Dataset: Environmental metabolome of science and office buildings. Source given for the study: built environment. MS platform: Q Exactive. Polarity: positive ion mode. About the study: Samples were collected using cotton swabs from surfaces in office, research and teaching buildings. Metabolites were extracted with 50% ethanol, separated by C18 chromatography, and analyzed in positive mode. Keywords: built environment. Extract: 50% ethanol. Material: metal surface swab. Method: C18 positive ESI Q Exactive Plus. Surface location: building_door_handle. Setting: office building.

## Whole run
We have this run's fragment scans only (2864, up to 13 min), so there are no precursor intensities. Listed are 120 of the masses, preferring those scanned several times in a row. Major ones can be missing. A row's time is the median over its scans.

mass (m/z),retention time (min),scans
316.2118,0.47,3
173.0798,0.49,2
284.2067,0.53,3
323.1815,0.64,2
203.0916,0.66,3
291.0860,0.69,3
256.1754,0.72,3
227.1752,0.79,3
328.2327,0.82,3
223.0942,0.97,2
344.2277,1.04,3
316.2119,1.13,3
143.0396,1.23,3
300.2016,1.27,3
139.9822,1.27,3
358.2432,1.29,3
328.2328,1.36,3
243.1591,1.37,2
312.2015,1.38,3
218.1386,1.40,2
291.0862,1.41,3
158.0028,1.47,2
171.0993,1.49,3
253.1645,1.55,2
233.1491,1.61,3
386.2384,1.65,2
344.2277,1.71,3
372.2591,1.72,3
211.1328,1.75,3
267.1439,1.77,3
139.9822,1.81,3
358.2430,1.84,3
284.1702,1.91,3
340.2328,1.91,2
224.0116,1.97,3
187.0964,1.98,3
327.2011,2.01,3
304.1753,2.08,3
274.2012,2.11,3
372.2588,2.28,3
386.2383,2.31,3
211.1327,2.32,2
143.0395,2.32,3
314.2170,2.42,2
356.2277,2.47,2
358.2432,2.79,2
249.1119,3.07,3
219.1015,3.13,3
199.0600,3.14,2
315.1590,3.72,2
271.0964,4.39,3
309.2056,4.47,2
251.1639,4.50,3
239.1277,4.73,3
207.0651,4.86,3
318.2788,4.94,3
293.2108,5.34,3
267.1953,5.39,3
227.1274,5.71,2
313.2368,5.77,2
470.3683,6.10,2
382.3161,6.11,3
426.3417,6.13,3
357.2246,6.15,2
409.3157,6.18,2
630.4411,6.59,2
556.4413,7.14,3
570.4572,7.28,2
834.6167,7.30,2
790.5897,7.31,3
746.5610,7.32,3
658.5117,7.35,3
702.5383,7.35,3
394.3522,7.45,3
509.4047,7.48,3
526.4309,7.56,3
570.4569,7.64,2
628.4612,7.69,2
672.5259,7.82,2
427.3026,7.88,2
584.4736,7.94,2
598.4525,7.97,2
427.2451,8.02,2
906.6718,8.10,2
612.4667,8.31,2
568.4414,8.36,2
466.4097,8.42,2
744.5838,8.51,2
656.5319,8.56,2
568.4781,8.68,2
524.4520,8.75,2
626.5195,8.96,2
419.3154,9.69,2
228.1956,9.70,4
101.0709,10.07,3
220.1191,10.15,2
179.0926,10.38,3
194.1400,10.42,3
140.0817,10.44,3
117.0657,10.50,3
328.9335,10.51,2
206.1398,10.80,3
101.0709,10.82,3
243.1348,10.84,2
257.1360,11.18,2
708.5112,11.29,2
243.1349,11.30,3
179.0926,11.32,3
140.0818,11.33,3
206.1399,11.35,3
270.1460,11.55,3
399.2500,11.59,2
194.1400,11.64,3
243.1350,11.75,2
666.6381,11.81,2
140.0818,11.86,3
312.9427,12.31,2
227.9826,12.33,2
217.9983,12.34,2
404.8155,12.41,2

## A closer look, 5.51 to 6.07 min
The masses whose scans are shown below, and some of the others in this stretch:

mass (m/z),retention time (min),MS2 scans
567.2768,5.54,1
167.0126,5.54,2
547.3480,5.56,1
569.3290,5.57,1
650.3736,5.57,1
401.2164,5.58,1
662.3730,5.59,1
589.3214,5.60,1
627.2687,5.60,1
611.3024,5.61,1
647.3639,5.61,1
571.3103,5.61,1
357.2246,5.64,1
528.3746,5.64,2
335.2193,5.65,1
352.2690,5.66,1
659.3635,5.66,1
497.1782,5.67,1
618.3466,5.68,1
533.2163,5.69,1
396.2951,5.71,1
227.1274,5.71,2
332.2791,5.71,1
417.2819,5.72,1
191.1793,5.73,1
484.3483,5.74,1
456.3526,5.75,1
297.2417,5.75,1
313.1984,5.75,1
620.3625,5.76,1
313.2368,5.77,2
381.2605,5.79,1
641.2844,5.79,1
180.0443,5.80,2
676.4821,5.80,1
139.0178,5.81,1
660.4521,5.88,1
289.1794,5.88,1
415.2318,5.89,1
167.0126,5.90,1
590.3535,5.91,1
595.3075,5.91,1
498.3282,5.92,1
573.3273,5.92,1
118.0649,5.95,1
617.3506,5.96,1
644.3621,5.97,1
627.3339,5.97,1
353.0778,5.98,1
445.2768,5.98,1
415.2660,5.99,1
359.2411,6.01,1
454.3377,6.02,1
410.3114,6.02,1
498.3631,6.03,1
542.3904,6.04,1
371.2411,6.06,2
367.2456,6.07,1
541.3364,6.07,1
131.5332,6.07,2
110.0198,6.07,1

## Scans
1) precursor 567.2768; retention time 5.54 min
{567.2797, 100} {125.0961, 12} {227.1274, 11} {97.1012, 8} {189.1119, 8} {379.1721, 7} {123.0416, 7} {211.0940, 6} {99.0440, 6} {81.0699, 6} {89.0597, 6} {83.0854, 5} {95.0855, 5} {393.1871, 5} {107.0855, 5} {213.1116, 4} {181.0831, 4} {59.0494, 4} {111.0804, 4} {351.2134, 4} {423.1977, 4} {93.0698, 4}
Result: Small ions: 125.0961 C8H13O+, 111.0804 C7H11O+, 107.0855 C8H11+, 99.0440 C5H7O2+, 97.1012 C7H13+, 95.0855 C7H11+, 93.0698 C7H9+, 89.0597 C4H9O2+, 83.0854 C6H11+, 81.0699 C6H9+, 59.0494 C3H7O+. Possible markers: 89.0597 (polyethylene glycol unit). Ranked ion formulas (unconfirmed): C27H44NaO11+ 0.31. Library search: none.

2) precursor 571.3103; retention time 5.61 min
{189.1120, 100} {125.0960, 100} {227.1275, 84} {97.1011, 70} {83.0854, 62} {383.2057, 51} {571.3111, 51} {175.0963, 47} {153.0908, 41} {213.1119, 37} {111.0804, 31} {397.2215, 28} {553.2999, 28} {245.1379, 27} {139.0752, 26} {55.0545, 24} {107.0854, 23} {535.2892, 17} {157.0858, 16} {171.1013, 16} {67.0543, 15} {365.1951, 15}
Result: Ion formula probably C29H47O11+.
Peak formulas, by exact mass:
- 571.3111 = C29H47O11+ precursor
- 553.2999 = C29H45O10+ (H2O lost)
- 535.2892 = C29H43O9+ (2 H2O lost)
- 397.2215 = C21H33O7+
- 383.2057 = C20H31O7+
- 365.1951 = C20H29O6+
- 245.1379 = C12H21O5+
- 227.1275 = C12H19O4+
- 213.1119 = C11H17O4+
- 189.1120 = C9H17O4+
- 175.0963 = C8H15O4+
- 171.1013 = C9H15O3+
- 157.0858 = C8H13O3+
- 153.0908 = C9H13O2+
- 139.0752 = C8H11O2+
- 125.0960 = C8H13O+
- 111.0804 = C7H11O+
- 107.0854 = C8H11+
- 97.1011 = C7H13+
- 83.0854 = C6H11+
- 67.0543 = C5H7+
- 55.0545 = C4H7+

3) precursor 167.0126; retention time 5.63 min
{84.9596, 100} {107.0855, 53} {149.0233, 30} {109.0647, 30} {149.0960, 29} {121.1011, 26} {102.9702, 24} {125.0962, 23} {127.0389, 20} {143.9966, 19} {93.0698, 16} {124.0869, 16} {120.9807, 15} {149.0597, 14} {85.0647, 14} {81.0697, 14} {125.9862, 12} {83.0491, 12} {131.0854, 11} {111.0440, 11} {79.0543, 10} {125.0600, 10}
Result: Likely calcium adduct ion: CaC5H7N2O2+. This scan alone may not settle the call.

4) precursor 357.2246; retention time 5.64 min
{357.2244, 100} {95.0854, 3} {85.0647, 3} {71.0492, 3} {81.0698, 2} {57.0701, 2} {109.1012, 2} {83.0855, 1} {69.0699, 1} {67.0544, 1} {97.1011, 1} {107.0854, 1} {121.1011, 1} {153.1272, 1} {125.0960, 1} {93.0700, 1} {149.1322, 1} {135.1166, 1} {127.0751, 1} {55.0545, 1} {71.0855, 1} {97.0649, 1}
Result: Ion C17H34NaO6+, likely [M+Na]+ of C17H34O6; structure open. This ion alone may not settle the call.
Peak formulas, by exact mass:
- 357.2244 = C17H34NaO6+ precursor
- 153.1272 = C10H17O+
- 149.1322 = C11H17+
- 135.1166 = C10H15+
- 127.0751 = C7H11O2+
- 125.0960 = C8H13O+
- 121.1011 = C9H13+
- 109.1012 = C8H13+
- 107.0854 = C8H11+
- 97.1011 = C7H13+
- 97.0649 = C6H9O+
- 95.0854 = C7H11+
- 93.0700 = C7H9+
- 85.0647 = C5H9O+
- 83.0855 = C6H11+
- 81.0698 = C6H9+
- 71.0855 = C5H11+
- 71.0492 = C4H7O+
- 69.0699 = C5H9+
- 67.0544 = C5H7+
- 57.0701 = C4H9+
- 55.0545 = C4H7+

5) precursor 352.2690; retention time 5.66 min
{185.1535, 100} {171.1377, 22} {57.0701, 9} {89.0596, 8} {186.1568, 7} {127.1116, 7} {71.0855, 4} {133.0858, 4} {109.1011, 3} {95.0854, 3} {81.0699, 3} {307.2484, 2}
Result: Appears at about the same time as scan 4, and the two masses fit one molecule, C17H34O6, as [M+Na]+ there and [M+NH4]+ here. That would make the ion C17H38NO6+.
Peak formulas, by exact mass:
- 185.1535 = C11H21O2+
- 171.1377 = C10H19O2+
- 127.1116 = C8H15O+
- 89.0596 = C4H9O2+
- 71.0855 = C5H11+
- 57.0701 = C4H9+

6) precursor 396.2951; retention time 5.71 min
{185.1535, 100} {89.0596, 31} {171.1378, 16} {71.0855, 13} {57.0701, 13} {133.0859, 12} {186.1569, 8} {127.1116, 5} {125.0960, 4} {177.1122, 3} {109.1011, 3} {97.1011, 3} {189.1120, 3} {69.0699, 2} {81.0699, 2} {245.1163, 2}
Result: Ion formula probably C19H42NO7+.
Peak formulas, by exact mass:
- 185.1535 = C11H21O2+
- 171.1378 = C10H19O2+
- 133.0859 = C6H13O3+
- 127.1116 = C8H15O+
- 125.0960 = C8H13O+
- 89.0596 = C4H9O2+
- 71.0855 = C5H11+
- 57.0701 = C4H9+

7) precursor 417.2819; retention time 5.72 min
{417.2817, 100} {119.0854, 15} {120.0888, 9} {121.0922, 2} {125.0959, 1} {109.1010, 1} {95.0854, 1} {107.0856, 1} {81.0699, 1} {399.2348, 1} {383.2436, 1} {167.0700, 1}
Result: Ion C20H42NaO7+, likely [M+Na]+ of C20H42O7; structure open. Class: Organooxygen compounds. This ion alone may not settle the call.
Peak formulas, by exact mass:
- 417.2817 = C20H42NaO7+ precursor
- 125.0959 = C8H13O+
- 119.0854 = C9H11+
- 109.1010 = C8H13+
- 107.0856 = C8H11+
- 95.0854 = C7H11+

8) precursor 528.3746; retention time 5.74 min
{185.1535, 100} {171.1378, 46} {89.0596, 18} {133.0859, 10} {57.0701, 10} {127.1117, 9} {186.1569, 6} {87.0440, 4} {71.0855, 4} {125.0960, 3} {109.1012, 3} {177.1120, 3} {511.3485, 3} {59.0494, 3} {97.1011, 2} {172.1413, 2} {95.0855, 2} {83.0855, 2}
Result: Small ions: 171.1378 C10H19O2+, 133.0859 C6H13O3+, 127.1117 C8H15O+, 89.0596 C4H9O2+, 57.0701 C4H9+. Possible markers: 89.0596 (polyethylene glycol unit). Ranked ion formulas (unconfirmed): C25H54NO10+ 0.29. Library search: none.

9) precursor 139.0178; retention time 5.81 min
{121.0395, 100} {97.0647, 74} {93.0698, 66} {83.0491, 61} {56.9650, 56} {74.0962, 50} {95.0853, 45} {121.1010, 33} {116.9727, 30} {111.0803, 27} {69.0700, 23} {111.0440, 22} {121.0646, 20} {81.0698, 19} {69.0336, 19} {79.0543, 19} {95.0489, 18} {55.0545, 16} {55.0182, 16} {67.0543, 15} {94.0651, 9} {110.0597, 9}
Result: Small ions: 55.0545 C4H7+. No confident formula. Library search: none.

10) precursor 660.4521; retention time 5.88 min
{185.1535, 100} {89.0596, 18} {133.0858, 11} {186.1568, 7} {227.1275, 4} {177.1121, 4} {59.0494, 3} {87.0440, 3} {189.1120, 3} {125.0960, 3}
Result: Likely CCCCCCCCC(=O)OCCOCCOCCOCCOCCOCCOCCOCCOCCOCCOCCO (C31H62O13, [M+NH4]+).
Peak formulas, by exact mass:
- 227.1275 = C12H19O4+
- 185.1535 = C11H21O2+
- 133.0858 = C6H13O3+
- 89.0596 = C4H9O2+
Possible structures for C31H62O13 [M+NH4]+ (probability):
- CCCCCCCCC(=O)OCCOCCOCCOCCOCCOCCOCCOCCOCCOCCOCCO (0.71)
- something else (0.29)

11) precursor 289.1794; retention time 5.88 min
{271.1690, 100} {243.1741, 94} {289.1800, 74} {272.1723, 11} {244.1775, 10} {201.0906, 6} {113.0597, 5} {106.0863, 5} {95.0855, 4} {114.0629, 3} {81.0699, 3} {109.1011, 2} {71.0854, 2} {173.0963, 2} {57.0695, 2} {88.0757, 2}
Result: Ion C18H25O3+, likely [M+H]+ of C18H24O3; structure open.
Peak formulas, by exact mass:
- 289.1800 = C18H25O3+ precursor
- 271.1690 = C18H23O2+ (H2O lost)
- 243.1741 = C17H23O+ (CH2O2 lost)
- 201.0906 = C13H13O2+ (C5H12O lost)
- 113.0597 = C6H9O2+

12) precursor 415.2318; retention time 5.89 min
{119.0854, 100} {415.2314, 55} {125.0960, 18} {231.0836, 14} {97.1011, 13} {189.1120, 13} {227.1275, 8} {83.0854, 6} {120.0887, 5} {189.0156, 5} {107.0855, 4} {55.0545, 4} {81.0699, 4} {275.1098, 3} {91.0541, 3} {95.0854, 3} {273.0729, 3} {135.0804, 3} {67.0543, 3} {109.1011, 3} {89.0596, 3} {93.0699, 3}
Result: Ion formula probably C21H35O8+. This scan alone may not settle the call.
Peak formulas, by exact mass:
- 415.2314 = C21H35O8+ precursor
- 227.1275 = C12H19O4+
- 189.1120 = C9H17O4+
- 125.0960 = C8H13O+
- 119.0854 = C9H11+
- 107.0855 = C8H11+
- 97.1011 = C7H13+
- 83.0854 = C6H11+

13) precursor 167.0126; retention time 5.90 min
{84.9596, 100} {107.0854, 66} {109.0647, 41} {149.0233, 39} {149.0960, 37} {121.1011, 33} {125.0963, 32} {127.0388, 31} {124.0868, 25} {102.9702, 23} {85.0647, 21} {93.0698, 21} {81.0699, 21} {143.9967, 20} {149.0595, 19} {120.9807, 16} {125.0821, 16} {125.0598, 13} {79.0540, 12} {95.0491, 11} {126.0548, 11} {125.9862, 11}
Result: Likely calcium adduct ion: CaC5H7N2O2+. This scan alone may not settle the call.

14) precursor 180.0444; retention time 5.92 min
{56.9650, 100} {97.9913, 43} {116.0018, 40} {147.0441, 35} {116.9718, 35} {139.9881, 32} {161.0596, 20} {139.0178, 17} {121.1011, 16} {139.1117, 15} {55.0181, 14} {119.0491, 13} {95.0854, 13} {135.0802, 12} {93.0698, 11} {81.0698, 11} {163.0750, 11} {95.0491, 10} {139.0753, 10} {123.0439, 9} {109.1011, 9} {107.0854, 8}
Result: Small ions: 55.0181 C3H3O+. No confident formula. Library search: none.

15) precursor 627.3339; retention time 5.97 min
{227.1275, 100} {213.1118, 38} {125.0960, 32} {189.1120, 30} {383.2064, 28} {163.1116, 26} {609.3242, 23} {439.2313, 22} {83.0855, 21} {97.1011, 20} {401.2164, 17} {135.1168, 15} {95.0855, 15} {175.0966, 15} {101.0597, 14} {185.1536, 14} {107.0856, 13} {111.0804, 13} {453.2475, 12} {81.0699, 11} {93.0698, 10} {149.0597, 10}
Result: Mass differences fit H2O to 609.3242. Ranked ion formulas (unconfirmed): C30H52NaO12+ 0.65. Top candidate: [M+Na]+ of C30H52O12. Assuming C30H52NaO12+: fragments: 609.3242 C30H50NaO11+, 453.2475 C24H37O8+, 401.2164 C20H33O8+, 383.2064 C20H31O7+, 227.1275 C12H19O4+, 213.1118 C11H17O4+, 189.1120 C9H17O4+, 185.1536 C11H21O2+, 175.0966 C8H15O4+, 163.1116 C11H15O+, 149.0597 C9H9O2+, 135.1168 C10H15+, 125.0960 C8H13O+, 111.0804 C7H11O+, 107.0856 C8H11+, 101.0597 C5H9O2+, 97.1011 C7H13+, 95.0855 C7H11+, 93.0698 C7H9+, 83.0855 C6H11+, 81.0699 C6H9+. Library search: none.

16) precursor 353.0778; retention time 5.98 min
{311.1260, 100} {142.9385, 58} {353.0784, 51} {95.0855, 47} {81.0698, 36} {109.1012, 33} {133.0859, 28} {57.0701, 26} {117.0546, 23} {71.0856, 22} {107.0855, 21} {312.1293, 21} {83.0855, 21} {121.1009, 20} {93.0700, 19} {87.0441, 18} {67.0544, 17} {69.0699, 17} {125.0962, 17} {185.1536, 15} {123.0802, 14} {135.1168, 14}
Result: Ion C18H18KO5+, likely [M+K]+ of C18H18O5; structure open. This scan alone may not settle the call.
Peak formulas, by exact mass:
- 353.0784 = C18H18KO5+ precursor
- 142.9385 = C2KO5+
- 135.1168 = C10H15+
- 125.0962 = C8H13O+
- 123.0802 = C8H11O+
- 121.1009 = C9H13+
- 117.0546 = C5H9O3+
- 109.1012 = C8H13+
- 107.0855 = C8H11+
- 95.0855 = C7H11+
- 93.0700 = C7H9+
- 87.0441 = C4H7O2+
- 83.0855 = C6H11+
- 81.0698 = C6H9+
- 71.0856 = C5H11+
- 69.0699 = C5H9+
- 67.0544 = C5H7+
- 57.0701 = C4H9+

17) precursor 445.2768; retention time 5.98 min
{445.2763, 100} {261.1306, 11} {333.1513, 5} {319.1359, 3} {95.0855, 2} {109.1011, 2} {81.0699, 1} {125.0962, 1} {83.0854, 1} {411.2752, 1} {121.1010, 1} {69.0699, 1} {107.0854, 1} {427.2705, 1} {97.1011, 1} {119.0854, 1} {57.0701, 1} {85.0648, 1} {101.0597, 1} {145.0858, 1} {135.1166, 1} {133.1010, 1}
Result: Ranked ion formulas (unconfirmed): C27H41O3S+ 0.80. Assuming C27H41O3S+: peaks explained: 333.1513 C19H25O3S+, 319.1359 C18H23O3S+, 261.1306 C16H21OS+, 145.0858 C7H13O3+, 135.1166 C10H15+, 133.1010 C10H13+, 125.0962 C8H13O+, 121.1010 C9H13+, 119.0854 C9H11+, 109.1011 C8H13+, 107.0854 C8H11+, 101.0597 C5H9O2+, 97.1011 C7H13+, 95.0855 C7H11+, 85.0648 C5H9O+, 83.0854 C6H11+, 81.0699 C6H9+, 69.0699 C5H9+, 57.0701 C4H9+. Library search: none.

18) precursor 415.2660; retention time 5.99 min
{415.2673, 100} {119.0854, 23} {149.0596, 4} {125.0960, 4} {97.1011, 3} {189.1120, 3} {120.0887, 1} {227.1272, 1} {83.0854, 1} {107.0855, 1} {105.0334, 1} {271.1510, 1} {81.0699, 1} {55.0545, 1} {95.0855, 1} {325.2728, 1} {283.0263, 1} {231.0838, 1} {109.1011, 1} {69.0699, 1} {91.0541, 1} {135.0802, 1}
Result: Small ions: 125.0960 C8H13O+, 119.0854 C9H11+, 107.0855 C8H11+, 97.1011 C7H13+, 83.0854 C6H11+. Ranked ion formulas (unconfirmed): C20H40NaO7+ 0.11. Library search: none.

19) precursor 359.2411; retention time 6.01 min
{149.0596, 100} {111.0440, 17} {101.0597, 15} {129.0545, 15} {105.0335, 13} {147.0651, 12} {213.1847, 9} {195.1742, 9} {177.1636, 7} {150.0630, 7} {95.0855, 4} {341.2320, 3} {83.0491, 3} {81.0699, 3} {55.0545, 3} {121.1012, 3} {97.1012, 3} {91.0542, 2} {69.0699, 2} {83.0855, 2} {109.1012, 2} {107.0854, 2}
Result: Ion C19H35O6+, likely [M+H]+ of C19H34O6; structure open.
Peak formulas, by exact mass:
- 213.1847 = C13H25O2+
- 195.1742 = C13H23O+
- 177.1636 = C13H21+
- 149.0596 = C9H9O2+
- 147.0651 = C6H11O4+
- 129.0545 = C6H9O3+
- 111.0440 = C6H7O2+
- 105.0335 = C7H5O+
- 101.0597 = C5H9O2+

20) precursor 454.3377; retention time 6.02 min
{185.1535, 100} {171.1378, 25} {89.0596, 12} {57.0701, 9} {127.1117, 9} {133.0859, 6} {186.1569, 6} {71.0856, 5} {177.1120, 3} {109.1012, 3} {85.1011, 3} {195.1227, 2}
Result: Small ions: 171.1378 C10H19O2+, 133.0859 C6H13O3+, 127.1117 C8H15O+, 89.0596 C4H9O2+, 57.0701 C4H9+. Ranked ion formulas (unconfirmed): C22H48NO8+ 0.35. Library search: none.

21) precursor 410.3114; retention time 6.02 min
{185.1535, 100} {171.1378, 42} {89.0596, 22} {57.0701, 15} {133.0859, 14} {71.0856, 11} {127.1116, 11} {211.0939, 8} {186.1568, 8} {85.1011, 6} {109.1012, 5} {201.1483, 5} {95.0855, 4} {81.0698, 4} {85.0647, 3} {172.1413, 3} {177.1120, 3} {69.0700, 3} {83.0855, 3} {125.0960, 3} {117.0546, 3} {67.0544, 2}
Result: Small ions: 171.1378 C10H19O2+, 133.0859 C6H13O3+, 127.1116 C8H15O+, 109.1012 C8H13+, 89.0596 C4H9O2+, 85.1011 C6H13+, 71.0856 C5H11+, 57.0701 C4H9+. Possible markers: 89.0596 (polyethylene glycol unit). Ranked ion formulas (unconfirmed): C20H44NO7+ 0.37. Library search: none.

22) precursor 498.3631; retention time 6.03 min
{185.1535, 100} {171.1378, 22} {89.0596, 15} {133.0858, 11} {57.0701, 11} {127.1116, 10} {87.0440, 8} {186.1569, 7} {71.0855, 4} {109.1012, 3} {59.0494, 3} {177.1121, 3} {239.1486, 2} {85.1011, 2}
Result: Ion formula probably C24H52NO9+.
Peak formulas, by exact mass:
- 185.1535 = C11H21O2+
- 171.1378 = C10H19O2+
- 133.0858 = C6H13O3+
- 127.1116 = C8H15O+
- 89.0596 = C4H9O2+
- 87.0440 = C4H7O2+
- 57.0701 = C4H9+

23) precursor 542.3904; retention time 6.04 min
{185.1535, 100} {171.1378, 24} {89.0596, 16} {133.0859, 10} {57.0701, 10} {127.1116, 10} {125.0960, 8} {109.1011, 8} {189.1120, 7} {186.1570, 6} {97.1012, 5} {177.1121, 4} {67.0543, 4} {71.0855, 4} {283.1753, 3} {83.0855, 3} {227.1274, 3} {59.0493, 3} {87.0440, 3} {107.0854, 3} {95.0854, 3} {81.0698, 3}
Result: [M+NH4]+ of C26H52O10; best candidate, uncertain: CCCCCCCCC(=O)OCCOCCOCCOCCOCCOCCOCCOCCOC. Class: Fatty Acyls.
Peak formulas, by exact mass:
- 189.1120 = C9H17O4+
- 185.1535 = C11H21O2+
- 177.1121 = C8H17O4+
- 171.1378 = C10H19O2+
- 133.0859 = C6H13O3+
- 127.1116 = C8H15O+
- 125.0960 = C8H13O+
- 109.1011 = C8H13+
- 97.1012 = C7H13+
- 89.0596 = C4H9O2+
- 67.0543 = C5H7+
- 57.0701 = C4H9+
Possible structures for C26H52O10 [M+NH4]+ (probability):
- CCCCCCCCC(=O)OCCOCCOCCOCCOCCOCCOCCOCCOC (0.68)
- something else (0.32)

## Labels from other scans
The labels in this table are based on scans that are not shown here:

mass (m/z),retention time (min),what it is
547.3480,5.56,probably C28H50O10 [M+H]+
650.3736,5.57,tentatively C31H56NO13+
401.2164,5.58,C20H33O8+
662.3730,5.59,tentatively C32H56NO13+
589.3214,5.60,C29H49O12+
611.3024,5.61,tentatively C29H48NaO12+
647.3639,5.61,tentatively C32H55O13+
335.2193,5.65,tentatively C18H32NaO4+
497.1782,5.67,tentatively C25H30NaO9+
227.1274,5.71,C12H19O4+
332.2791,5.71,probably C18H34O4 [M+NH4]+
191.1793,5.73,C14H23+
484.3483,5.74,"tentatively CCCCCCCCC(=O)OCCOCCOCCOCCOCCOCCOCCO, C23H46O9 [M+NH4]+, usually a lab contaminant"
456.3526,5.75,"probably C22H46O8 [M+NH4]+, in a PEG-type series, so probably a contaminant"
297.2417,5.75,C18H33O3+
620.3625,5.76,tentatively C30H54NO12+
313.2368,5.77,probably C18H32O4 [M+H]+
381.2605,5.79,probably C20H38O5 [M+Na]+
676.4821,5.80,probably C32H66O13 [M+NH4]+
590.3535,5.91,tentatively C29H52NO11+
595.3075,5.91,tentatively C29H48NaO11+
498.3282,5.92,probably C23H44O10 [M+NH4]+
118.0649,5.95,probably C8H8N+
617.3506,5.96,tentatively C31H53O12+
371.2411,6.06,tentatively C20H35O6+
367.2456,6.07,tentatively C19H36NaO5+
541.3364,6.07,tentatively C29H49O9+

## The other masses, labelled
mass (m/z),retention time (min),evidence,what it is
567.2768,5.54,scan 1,not assigned
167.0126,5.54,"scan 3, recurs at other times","probably a calcium adduct ion (perhaps background, or a peak's tail)"
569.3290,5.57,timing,probably [M+Na]+ of the molecule that gives 547.3480 (C28H50O10)
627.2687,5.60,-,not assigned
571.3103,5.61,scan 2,tentatively C29H47O11+
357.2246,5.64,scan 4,probably C17H34O6 [M+Na]+
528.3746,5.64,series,"probably an ethoxylated polymer, in a series 44.026 Da apart in neutral mass"
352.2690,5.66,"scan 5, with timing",probably [M+NH4]+ of the molecule that gives 357.2246 (C17H34O6)
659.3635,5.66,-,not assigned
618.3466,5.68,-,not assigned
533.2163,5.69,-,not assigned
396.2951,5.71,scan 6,"tentatively C19H42NO7+, in a PEG-type series, so probably a contaminant"
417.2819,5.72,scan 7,probably C20H42O7 [M+Na]+
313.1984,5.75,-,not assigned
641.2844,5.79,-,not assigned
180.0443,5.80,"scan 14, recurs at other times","not assigned (perhaps background, or a peak's tail)"
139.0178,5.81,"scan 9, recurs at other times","not assigned (perhaps background, or a peak's tail)"
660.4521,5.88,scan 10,"likely CCCCCCCCC(=O)OCCOCCOCCOCCOCCOCCOCCOCCOCCOCCOCCO, C31H62O13 [M+NH4]+, usually a lab contaminant"
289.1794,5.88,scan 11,probably C18H24O3 [M+H]+
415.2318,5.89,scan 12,tentatively C21H35O8+
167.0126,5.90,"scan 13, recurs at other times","probably a calcium adduct ion (perhaps background, or a peak's tail)"
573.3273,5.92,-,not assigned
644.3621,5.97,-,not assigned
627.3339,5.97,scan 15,not assigned
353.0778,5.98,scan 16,probably C18H18O5 [M+K]+
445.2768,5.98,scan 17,not assigned
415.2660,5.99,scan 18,not assigned
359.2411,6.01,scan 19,probably C19H34O6 [M+H]+
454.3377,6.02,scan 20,not assigned
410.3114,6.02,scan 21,not assigned
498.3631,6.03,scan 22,tentatively C24H52NO9+
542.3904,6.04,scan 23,"tentatively CCCCCCCCC(=O)OCCOCCOCCOCCOCCOCCOCCOCCOC, C26H52O10 [M+NH4]+, usually a lab contaminant"
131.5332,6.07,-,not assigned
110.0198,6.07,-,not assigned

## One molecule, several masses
- At 5.56 min, 2 masses probably come from one molecule, C28H50O10: 547.3480 [M+H]+ and 569.3290 [M+Na]+.
- At 5.64 min, 2 masses probably come from one molecule, C17H34O6: 357.2246 [M+Na]+ and 352.2690 [M+NH4]+.